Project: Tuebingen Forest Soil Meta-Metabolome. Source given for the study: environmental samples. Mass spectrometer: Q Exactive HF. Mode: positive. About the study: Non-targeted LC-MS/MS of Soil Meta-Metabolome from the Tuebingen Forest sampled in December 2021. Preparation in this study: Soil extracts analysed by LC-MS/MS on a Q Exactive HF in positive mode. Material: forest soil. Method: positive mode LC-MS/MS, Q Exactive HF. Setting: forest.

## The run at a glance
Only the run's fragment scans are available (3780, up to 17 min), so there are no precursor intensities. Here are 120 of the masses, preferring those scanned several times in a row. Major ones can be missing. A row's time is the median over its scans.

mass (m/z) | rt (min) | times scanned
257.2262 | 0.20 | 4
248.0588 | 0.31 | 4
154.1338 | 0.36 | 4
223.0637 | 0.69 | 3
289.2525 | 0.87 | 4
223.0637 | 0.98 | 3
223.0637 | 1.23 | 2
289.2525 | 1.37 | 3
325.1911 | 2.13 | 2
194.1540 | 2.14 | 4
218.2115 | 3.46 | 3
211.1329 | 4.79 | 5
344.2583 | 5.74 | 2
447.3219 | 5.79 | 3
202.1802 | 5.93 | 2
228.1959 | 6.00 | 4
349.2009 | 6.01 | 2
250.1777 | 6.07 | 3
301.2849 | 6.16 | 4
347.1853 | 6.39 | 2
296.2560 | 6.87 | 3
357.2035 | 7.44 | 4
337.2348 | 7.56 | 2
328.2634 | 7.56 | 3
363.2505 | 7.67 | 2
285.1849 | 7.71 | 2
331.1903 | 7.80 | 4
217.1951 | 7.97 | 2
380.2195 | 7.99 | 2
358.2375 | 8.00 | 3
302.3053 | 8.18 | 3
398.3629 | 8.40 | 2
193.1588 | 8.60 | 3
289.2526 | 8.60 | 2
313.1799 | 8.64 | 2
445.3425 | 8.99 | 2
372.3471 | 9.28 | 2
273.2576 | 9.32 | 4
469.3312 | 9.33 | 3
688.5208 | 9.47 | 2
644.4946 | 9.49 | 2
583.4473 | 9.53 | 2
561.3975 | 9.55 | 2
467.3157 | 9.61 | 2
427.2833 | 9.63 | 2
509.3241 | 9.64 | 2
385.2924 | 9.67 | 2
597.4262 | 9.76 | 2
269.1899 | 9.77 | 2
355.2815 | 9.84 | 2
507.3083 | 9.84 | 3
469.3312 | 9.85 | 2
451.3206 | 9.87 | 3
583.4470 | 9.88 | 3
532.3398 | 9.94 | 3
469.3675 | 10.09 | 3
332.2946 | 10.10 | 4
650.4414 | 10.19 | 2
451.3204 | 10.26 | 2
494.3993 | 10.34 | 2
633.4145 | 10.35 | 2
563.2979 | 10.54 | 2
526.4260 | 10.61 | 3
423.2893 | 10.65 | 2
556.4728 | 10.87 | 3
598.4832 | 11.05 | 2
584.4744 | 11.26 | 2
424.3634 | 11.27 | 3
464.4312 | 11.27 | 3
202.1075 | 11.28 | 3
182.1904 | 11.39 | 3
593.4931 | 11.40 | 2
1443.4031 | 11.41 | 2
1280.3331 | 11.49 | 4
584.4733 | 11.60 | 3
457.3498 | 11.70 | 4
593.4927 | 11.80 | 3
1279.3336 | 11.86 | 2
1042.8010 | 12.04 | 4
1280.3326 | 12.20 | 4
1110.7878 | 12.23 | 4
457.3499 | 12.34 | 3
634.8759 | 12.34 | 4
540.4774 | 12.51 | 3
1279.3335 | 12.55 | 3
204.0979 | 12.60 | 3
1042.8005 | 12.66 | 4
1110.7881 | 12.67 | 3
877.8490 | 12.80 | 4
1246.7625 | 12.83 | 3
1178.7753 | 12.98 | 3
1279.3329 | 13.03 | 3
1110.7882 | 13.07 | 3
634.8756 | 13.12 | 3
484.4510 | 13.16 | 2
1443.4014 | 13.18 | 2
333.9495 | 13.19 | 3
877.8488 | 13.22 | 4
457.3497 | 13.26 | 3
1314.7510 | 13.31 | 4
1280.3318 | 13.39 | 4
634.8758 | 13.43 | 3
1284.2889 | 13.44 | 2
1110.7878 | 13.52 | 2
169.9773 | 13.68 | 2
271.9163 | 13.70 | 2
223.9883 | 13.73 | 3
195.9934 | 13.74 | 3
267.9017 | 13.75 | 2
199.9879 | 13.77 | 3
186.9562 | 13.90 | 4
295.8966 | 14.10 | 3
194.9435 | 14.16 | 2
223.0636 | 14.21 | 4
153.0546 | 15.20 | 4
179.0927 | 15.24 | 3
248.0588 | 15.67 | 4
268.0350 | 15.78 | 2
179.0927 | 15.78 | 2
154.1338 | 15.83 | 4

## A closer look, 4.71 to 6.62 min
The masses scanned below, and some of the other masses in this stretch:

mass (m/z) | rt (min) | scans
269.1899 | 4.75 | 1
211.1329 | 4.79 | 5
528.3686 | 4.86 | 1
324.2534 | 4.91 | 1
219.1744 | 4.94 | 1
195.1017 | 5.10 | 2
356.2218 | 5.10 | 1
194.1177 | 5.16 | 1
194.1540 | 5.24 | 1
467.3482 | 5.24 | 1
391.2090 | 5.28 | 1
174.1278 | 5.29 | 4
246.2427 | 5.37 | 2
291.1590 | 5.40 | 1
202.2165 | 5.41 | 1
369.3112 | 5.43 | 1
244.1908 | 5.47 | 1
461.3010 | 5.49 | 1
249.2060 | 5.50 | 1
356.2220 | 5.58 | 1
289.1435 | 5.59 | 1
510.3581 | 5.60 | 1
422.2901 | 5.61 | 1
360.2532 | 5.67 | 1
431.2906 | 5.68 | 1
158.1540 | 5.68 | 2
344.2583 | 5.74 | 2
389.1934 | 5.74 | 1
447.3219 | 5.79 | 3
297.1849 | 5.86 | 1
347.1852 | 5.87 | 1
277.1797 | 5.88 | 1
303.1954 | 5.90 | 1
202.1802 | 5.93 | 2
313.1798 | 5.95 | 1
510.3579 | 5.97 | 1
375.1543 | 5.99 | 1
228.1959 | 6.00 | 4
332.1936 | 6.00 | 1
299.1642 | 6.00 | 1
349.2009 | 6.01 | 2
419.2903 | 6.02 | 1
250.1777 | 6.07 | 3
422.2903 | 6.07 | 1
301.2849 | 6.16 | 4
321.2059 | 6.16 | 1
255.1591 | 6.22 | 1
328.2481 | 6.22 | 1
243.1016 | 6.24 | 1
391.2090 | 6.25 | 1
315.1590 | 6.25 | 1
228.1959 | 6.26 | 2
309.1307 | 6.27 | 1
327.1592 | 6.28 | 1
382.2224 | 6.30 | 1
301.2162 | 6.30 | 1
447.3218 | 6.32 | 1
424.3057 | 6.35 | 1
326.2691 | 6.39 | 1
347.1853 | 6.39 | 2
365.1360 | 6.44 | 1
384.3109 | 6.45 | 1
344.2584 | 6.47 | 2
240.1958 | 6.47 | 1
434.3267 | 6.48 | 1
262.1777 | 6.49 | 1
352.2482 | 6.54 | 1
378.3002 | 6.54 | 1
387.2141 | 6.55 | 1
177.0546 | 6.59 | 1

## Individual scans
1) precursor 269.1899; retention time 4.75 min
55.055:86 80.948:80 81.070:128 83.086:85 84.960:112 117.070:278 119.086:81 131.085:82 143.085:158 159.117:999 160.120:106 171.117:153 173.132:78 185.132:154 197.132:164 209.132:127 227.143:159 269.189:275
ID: Composition C19H25O+; not identified further. Estimated probability 1.00.
Possible structures for C19H24O [M+H]+ (probability):
CC(C)c1ccc2c(c1)CCC1C(C=O)=CCCC21C, p=0.13
C=C1C(=O)CCC2(C)c3ccc(C(C)C)cc3CCC12, p=0.07
other, p=0.80
Fragment ions:
55.055 = C4H7+
81.070 = C6H9+
83.086 = C6H11+
117.070 = C9H9+
119.086 = C9H11+
131.085 = C10H11+
143.085 = C11H11+
159.117 = C12H15+
171.117 = C13H15+
173.132 = C13H17+
197.132 = C15H17+
209.132 = C16H17+
227.143 = C16H19O+
269.189 = precursor

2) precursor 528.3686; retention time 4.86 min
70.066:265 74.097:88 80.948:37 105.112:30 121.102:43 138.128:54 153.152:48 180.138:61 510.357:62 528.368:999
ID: Ion formula probably C32H50NO5+. Estimated probability 0.51.
Possible structures for C32H49NO5 [M+H]+ (probability):
CCCCCCC(C)(C)c1cc(O)c2c(c1)OC(C)(C)C1CC=C(C(O)CN3CCCC(OC=O)C3)CC21, p=0.12
other, p=0.88
Fragment ions:
70.066 = C4H8N+
74.097 = C4H12N+
138.128 = C9H16N+
180.138 = C11H18NO+
510.357 = C32H48NO4+
528.368 = precursor

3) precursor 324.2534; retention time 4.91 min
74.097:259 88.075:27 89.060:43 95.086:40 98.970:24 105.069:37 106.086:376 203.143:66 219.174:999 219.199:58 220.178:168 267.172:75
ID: Likely formula C19H33NO3 ([M+H]+, ion C19H34NO3+). Estimated probability 0.94. Class: Benzene and substituted derivatives.
Possible structures for C19H33NO3 [M+H]+ (probability):
4-[[bis(2-hydroxyethyl)amino]methyl]-2,6-ditert-butylphenol, CC(C)(C)c1cc(CN(CCO)CCO)cc(C(C)(C)C)c1O, p=0.47
other, p=0.53
Fragment ions:
74.097 = C4H12N+
106.086 = C4H12NO2+
219.174 = C15H23O+

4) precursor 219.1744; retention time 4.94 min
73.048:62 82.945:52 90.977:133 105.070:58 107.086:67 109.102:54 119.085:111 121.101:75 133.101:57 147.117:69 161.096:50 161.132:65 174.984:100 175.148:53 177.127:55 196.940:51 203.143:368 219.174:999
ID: Composition C15H23O+; not identified further. Estimated probability 1.00.
Fragment ions:
105.070 = C8H9+
107.086 = C8H11+
109.102 = C8H13+
119.085 = C9H11+
147.117 = C11H15+
161.096 = C11H13O+
161.132 = C12H17+
175.148 = C13H19+
177.127 = C12H17O+
203.143 = C14H19O+
219.174 = precursor

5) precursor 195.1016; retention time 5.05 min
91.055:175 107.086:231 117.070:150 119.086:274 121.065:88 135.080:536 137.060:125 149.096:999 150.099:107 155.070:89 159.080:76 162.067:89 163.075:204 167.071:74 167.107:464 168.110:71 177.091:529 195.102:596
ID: Likely formula C11H14O3 ([M+H]+, ion C11H15O3+). Estimated probability 0.82.
Fragment ions:
91.055 = C7H7+
107.086 = C8H11+
117.070 = C9H9+
119.086 = C9H11+
121.065 = C8H9O+
135.080 = C9H11O+
137.060 = C8H9O2+
149.096 = C10H13O+
155.070 = C8H11O3+
159.080 = C11H11O+
163.075 = C10H11O2+
167.071 = C9H11O3+
167.107 = C10H15O2+
177.091 = C11H13O2+
195.102 = precursor

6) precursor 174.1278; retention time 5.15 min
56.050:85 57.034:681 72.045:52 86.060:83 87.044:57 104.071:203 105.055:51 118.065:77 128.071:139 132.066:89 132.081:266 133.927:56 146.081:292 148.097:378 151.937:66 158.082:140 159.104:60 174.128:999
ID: Ion formula probably C12H16N+. Some main peaks are unassigned, so the spectrum may be mixed.

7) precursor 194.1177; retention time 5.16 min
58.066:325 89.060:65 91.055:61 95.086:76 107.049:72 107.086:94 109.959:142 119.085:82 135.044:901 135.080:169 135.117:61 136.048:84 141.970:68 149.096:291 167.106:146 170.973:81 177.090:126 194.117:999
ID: Composition C11H16NO2+; not identified further. Estimated probability 0.93.
Fragment ions:
58.066 = C3H8N+
91.055 = C7H7+
95.086 = C7H11+
107.049 = C7H7O+
107.086 = C8H11+
119.085 = C9H11+
135.044 = C8H7O2+
135.080 = C9H11O+
135.117 = C10H15+
149.096 = C10H13O+
167.106 = C10H15O2+
177.090 = C11H13O2+
194.117 = precursor

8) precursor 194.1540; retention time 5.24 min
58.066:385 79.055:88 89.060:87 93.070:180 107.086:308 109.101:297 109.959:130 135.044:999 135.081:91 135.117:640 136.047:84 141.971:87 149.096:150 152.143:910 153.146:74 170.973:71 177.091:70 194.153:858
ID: Composition C12H20NO+; not identified further. Estimated probability 0.96.
Fragment ions:
58.066 = C3H8N+
79.055 = C6H7+
93.070 = C7H9+
107.086 = C8H11+
109.101 = C8H13+
135.081 = C9H11O+
135.117 = C10H15+
149.096 = C10H13O+
152.143 = C10H18N+
194.153 = precursor

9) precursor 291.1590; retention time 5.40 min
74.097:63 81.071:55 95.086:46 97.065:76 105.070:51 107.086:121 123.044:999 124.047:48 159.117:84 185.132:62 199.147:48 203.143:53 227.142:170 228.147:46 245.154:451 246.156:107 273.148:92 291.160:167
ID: Likely formula C17H22O4 ([M+H]+, ion C17H23O4+). Estimated probability 0.95.
Possible structures for C17H22O4 [M+H]+ (probability):
CC1(C(=O)O)CCCC2(C)C3CCC(=O)C=C3C(=O)CC12, p=0.11
other, p=0.89
Fragment ions:
81.071 = C6H9+
95.086 = C7H11+
97.065 = C6H9O+
105.070 = C8H9+
107.086 = C8H11+
123.044 = C7H7O2+
159.117 = C12H15+
185.132 = C14H17+
199.147 = C15H19+
203.143 = C14H19O+
245.154 = C16H21O2+
273.148 = C17H21O3+
291.160 = precursor

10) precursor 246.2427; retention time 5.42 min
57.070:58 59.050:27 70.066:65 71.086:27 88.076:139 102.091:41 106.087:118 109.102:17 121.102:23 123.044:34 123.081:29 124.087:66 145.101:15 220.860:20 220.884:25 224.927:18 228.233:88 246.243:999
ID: Composition C14H32NO2+; not identified further. Estimated probability 1.00.
Fragment ions:
57.070 = C4H9+
59.050 = C3H7O+
71.086 = C5H11+
109.102 = C8H13+
228.233 = C14H30NO+
246.243 = precursor

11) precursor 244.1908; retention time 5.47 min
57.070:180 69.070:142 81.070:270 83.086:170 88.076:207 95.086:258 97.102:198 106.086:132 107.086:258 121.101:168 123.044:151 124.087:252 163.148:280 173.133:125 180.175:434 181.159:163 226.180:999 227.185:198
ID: Likely formula C13H25NO3 ([M+H]+, ion C13H26NO3+). Estimated probability 0.94.
Possible structures for C13H25NO3 [M+H]+ (probability):
13-amino-13-oxotridecanoic acid, NC(=O)CCCCCCCCCCCC(=O)O (in silico), p=0.21
other, p=0.79
Fragment ions:
57.070 = C4H9+
69.070 = C5H9+
81.070 = C6H9+
83.086 = C6H11+
88.076 = C4H10NO+
95.086 = C7H11+
97.102 = C7H13+
106.086 = C4H12NO2+
107.086 = C8H11+
123.044 = C7H7O2+
163.148 = C12H19+
173.133 = C13H17+
180.175 = C12H22N+
181.159 = C12H21O+
226.180 = C13H24NO2+

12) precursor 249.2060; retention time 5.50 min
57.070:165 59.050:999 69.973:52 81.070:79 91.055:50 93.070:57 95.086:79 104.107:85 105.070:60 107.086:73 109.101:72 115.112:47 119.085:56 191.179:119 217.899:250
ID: Likely formula C13H28O4 ([M+H]+, ion C13H29O4+). Estimated probability 0.95.
Possible structures for C13H28O4 [M+H]+ (probability):
2-[2-(2-butoxypropoxy)propoxy]propan-1-ol, CCCCOC(C)COC(C)COC(C)CO, p=0.06
3-[3-(3-butoxypropoxy)propoxy]propan-1-ol, CCCCOCCCOCCCOCCCO, p=0.06
other, p=0.88
Fragment ions:
57.070 = C4H9+
59.050 = C3H7O+
81.070 = C6H9+
91.055 = C7H7+
93.070 = C7H9+
95.086 = C7H11+
105.070 = C8H9+
107.086 = C8H11+
109.101 = C8H13+
115.112 = C7H15O+
119.085 = C9H11+

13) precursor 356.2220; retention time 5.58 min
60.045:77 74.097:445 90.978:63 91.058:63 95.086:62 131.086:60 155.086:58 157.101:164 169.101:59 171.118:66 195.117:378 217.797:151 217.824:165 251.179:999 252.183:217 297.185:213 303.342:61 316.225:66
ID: Composition C22H30NO3+; not identified further. Estimated probability 0.99.
Fragment ions:
60.045 = C2H6NO+
74.097 = C4H12N+
95.086 = C7H11+
131.086 = C10H11+
155.086 = C12H11+
157.101 = C12H13+
169.101 = C13H13+
171.118 = C13H15+
195.117 = C15H15+
251.179 = C19H23+
297.185 = C20H25O2+

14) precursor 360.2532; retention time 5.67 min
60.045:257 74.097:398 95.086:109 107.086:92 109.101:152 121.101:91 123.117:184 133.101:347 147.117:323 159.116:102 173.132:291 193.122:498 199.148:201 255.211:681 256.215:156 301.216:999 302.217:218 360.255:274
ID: Likely formula C22H33NO3 ([M+H]+, ion C22H34NO3+). Estimated probability 0.97.
Fragment ions:
60.045 = C2H6NO+
74.097 = C4H12N+
95.086 = C7H11+
107.086 = C8H11+
109.101 = C8H13+
123.117 = C9H15+
147.117 = C11H15+
159.116 = C12H15+
173.132 = C13H17+
193.122 = C12H17O2+
199.148 = C15H19+
255.211 = C19H27+
301.216 = C20H29O2+
360.255 = precursor

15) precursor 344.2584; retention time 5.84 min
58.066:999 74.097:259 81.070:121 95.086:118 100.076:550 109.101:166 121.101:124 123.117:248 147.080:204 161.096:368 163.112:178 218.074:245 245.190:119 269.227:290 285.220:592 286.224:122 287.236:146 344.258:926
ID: Composition C22H34NO2+; not identified further. Estimated probability 0.95.
Fragment ions:
58.066 = C3H8N+
74.097 = C4H12N+
81.070 = C6H9+
95.086 = C7H11+
100.076 = C5H10NO+
109.101 = C8H13+
123.117 = C9H15+
147.080 = C10H11O+
161.096 = C11H13O+
163.112 = C11H15O+
245.190 = C17H25O+
269.227 = C20H29+
344.258 = precursor

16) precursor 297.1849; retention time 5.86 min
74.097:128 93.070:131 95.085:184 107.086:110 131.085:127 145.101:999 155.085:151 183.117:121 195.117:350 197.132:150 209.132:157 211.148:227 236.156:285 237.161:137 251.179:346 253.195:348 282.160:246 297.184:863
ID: Composition C20H25O2+; not identified further. Estimated probability 1.00. Class: Prenol lipids.
Fragment ions:
93.070 = C7H9+
95.085 = C7H11+
107.086 = C8H11+
131.085 = C10H11+
145.101 = C11H13+
155.085 = C12H11+
183.117 = C14H15+
195.117 = C15H15+
197.132 = C15H17+
209.132 = C16H17+
211.148 = C16H19+
236.156 = C18H20+•
251.179 = C19H23+
253.195 = C19H25+
297.184 = precursor

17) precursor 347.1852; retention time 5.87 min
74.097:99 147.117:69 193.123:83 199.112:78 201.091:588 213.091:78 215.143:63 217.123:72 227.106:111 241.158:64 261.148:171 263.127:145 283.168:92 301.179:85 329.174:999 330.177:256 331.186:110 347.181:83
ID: Likely formula C20H26O5 ([M+H]+, ion C20H27O5+). Estimated probability 0.93.
Fragment ions:
147.117 = C11H15+
193.123 = C12H17O2+
199.112 = C14H15O+
201.091 = C13H13O2+
213.091 = C14H13O2+
215.143 = C15H19O+
217.123 = C14H17O2+
241.158 = C17H21O+
261.148 = C16H21O3+
329.174 = C20H25O4+

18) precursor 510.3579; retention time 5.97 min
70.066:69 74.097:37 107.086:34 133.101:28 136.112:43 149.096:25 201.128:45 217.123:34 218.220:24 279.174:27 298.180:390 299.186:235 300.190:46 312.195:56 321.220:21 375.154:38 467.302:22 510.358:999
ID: By mass alone: 149.096 C10H13O+, 136.112 C9H14N+, 107.086 C8H11+.

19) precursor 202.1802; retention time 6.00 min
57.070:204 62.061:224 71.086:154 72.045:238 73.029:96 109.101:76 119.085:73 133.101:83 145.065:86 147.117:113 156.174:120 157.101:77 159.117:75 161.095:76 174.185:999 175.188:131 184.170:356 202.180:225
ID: Likely formula C11H23NO2 ([M+H]+, ion C11H24NO2+). Estimated probability 0.94. Class: Carboxylic acids and derivatives.
Possible structures for C11H23NO2 [M+H]+ (probability):
CCCCCCCCN(C=O)CCO (in silico), p=0.19
other, p=0.81
Fragment ions:
57.070 = C4H9+
62.061 = C2H8NO+
71.086 = C5H11+
72.045 = C3H6NO+
73.029 = C3H5O2+
109.101 = C8H13+
156.174 = C10H22N+
174.185 = C10H24NO+
184.170 = C11H22NO+
202.180 = precursor

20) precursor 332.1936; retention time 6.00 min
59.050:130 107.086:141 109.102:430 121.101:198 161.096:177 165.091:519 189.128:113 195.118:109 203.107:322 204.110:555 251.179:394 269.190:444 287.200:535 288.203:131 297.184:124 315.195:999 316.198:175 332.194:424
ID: Composition C20H27O4+; not identified further. What was isolated is the M+1 isotope of that ion. Estimated probability 0.90.

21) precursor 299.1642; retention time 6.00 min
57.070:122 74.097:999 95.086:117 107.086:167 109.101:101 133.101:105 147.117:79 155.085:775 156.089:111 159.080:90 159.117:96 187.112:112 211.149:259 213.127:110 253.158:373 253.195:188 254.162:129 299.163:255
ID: Composition C19H23O3+; not identified further. Estimated probability 1.00.
Fragment ions:
57.070 = C4H9+
95.086 = C7H11+
107.086 = C8H11+
109.101 = C8H13+
147.117 = C11H15+
155.085 = C12H11+
159.080 = C11H11O+
159.117 = C12H15+
187.112 = C13H15O+
211.149 = C16H19+
213.127 = C15H17O+
253.158 = C18H21O+
299.163 = precursor

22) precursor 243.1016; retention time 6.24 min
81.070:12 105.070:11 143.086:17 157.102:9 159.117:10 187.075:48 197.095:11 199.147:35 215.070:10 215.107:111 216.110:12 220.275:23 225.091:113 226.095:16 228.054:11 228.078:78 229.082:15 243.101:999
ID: Composition C15H15O3+; not identified further. Estimated probability 1.00.
Fragment ions:
81.070 = C6H9+
105.070 = C8H9+
143.086 = C11H11+
157.102 = C12H13+
159.117 = C12H15+
187.075 = C12H11O2+
215.070 = C13H11O3+
215.107 = C14H15O2+
225.091 = C15H13O2+
228.078 = C14H12O3+•
243.101 = precursor

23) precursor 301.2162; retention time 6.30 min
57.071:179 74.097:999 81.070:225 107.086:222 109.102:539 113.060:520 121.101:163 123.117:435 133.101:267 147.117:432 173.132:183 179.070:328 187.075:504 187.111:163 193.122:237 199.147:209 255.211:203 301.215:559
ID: Composition C20H29O2+; not identified further. Estimated probability 1.00.
Possible structures for C20H28O2 [M+H]+ (probability):
dehydroabietic acid, CC(C)c1ccc2c(c1)CCC1C(C)(C(=O)O)CCCC21C, p=0.08
CC12C=CC3(CCC4C(C)(C(=O)O)CCCC4(C)C3=CC1)C2, p=0.04
other, p=0.88
Fragment ions:
57.071 = C4H9+
81.070 = C6H9+
107.086 = C8H11+
109.102 = C8H13+
113.060 = C6H9O2+
123.117 = C9H15+
147.117 = C11H15+
173.132 = C13H17+
187.075 = C12H11O2+
187.111 = C13H15O+
193.122 = C12H17O2+
199.147 = C15H19+
255.211 = C19H27+
301.215 = precursor

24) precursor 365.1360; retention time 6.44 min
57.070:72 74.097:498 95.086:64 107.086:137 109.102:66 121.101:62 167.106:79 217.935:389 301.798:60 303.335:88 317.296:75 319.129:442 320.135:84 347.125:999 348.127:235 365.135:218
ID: Ion formula probably C20H22NaO5+.

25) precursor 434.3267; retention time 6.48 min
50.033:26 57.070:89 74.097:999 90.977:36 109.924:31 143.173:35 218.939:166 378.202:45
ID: Ion formula probably C26H44NO4+. Estimated probability 0.68.
Fragment ions:
57.070 = C4H9+
74.097 = C4H12N+

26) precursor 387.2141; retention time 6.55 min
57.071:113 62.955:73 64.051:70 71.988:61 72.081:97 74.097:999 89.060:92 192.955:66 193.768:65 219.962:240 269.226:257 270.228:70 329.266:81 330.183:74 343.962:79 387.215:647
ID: Ion formula probably C21H32NaO5+. Another ion of the same compound would help confirm this. Some main peaks are unassigned, so the spectrum may be mixed.

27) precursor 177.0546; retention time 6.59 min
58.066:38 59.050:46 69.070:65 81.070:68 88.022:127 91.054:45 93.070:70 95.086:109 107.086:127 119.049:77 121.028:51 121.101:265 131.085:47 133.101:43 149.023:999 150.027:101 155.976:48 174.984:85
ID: Composition C10H9O3+; not identified further. Estimated probability 0.96.
Possible structures for C10H10O4 [M+H-H2O]+ (probability):
Monoethyl phthalate, CCOC(=O)c1ccccc1C(=O)O, p=0.19
other, p=0.81
Fragment ions:
91.054 = C7H7+
93.070 = C7H9+
119.049 = C8H7O+
121.028 = C7H5O2+
149.023 = C8H5O3+

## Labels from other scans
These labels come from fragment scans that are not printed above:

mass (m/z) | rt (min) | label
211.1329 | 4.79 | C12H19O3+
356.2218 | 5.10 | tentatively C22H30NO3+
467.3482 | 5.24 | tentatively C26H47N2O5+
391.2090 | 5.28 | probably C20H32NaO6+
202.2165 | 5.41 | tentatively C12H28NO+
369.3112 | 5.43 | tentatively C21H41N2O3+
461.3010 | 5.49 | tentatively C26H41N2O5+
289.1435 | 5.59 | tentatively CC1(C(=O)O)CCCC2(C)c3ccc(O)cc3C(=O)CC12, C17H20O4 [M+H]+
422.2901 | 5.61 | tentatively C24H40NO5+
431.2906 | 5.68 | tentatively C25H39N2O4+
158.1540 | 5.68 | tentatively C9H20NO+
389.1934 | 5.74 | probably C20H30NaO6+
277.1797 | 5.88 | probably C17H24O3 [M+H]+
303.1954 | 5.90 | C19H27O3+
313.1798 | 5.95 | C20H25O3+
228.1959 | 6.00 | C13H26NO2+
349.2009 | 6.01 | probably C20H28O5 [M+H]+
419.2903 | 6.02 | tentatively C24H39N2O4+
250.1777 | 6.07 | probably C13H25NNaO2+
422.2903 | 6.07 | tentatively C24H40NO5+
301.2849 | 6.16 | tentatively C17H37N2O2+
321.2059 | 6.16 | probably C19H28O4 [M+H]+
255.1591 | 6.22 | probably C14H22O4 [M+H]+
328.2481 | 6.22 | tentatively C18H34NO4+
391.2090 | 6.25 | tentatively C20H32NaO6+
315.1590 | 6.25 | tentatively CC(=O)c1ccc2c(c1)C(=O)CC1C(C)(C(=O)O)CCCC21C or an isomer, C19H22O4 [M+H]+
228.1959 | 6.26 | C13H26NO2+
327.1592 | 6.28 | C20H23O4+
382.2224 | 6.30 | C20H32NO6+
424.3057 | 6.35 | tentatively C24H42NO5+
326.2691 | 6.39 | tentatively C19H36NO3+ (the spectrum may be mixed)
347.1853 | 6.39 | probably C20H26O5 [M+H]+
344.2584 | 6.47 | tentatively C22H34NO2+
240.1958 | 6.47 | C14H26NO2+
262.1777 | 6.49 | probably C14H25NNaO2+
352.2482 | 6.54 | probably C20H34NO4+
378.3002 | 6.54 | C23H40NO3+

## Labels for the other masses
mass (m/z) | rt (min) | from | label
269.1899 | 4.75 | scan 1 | C19H25O+
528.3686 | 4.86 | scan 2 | tentatively C32H50NO5+
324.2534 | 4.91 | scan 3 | probably C19H33NO3 [M+H]+
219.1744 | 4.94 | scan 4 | C15H23O+
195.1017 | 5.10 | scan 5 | probably C11H14O3 [M+H]+
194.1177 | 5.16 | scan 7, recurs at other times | C11H16NO2+ (perhaps background, or a peak's tail)
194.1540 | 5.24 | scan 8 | C12H20NO+
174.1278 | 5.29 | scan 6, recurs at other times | tentatively C12H16N+ (the spectrum may be mixed) (perhaps background, or a peak's tail)
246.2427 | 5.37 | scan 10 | C14H32NO2+
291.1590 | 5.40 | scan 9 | probably C17H22O4 [M+H]+
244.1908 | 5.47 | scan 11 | probably C13H25NO3 [M+H]+
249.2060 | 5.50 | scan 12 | probably C13H28O4 [M+H]+
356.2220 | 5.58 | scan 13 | C22H30NO3+
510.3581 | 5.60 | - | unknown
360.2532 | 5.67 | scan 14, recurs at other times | probably C22H33NO3 [M+H]+ (perhaps background, or a peak's tail)
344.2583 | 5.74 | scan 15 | C22H34NO2+
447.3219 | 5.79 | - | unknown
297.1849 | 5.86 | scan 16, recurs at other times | C20H25O2+ (perhaps background, or a peak's tail)
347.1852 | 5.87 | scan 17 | probably C20H26O5 [M+H]+
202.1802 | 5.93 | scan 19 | probably C11H23NO2 [M+H]+
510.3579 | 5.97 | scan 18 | unknown
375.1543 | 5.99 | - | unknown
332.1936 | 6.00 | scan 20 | perhaps an isotope peak of C20H27O4+
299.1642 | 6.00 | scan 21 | C19H23O3+
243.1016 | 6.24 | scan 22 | C15H15O3+
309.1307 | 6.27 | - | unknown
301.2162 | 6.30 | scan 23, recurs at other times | C20H29O2+ (perhaps background, or a peak's tail)
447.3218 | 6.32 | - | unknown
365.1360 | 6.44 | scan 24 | tentatively C20H22NaO5+
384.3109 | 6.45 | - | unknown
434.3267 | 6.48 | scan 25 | tentatively C26H44NO4+
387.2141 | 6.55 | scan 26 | tentatively C21H32NaO5+ (the spectrum may be mixed)
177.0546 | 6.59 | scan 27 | C10H9O3+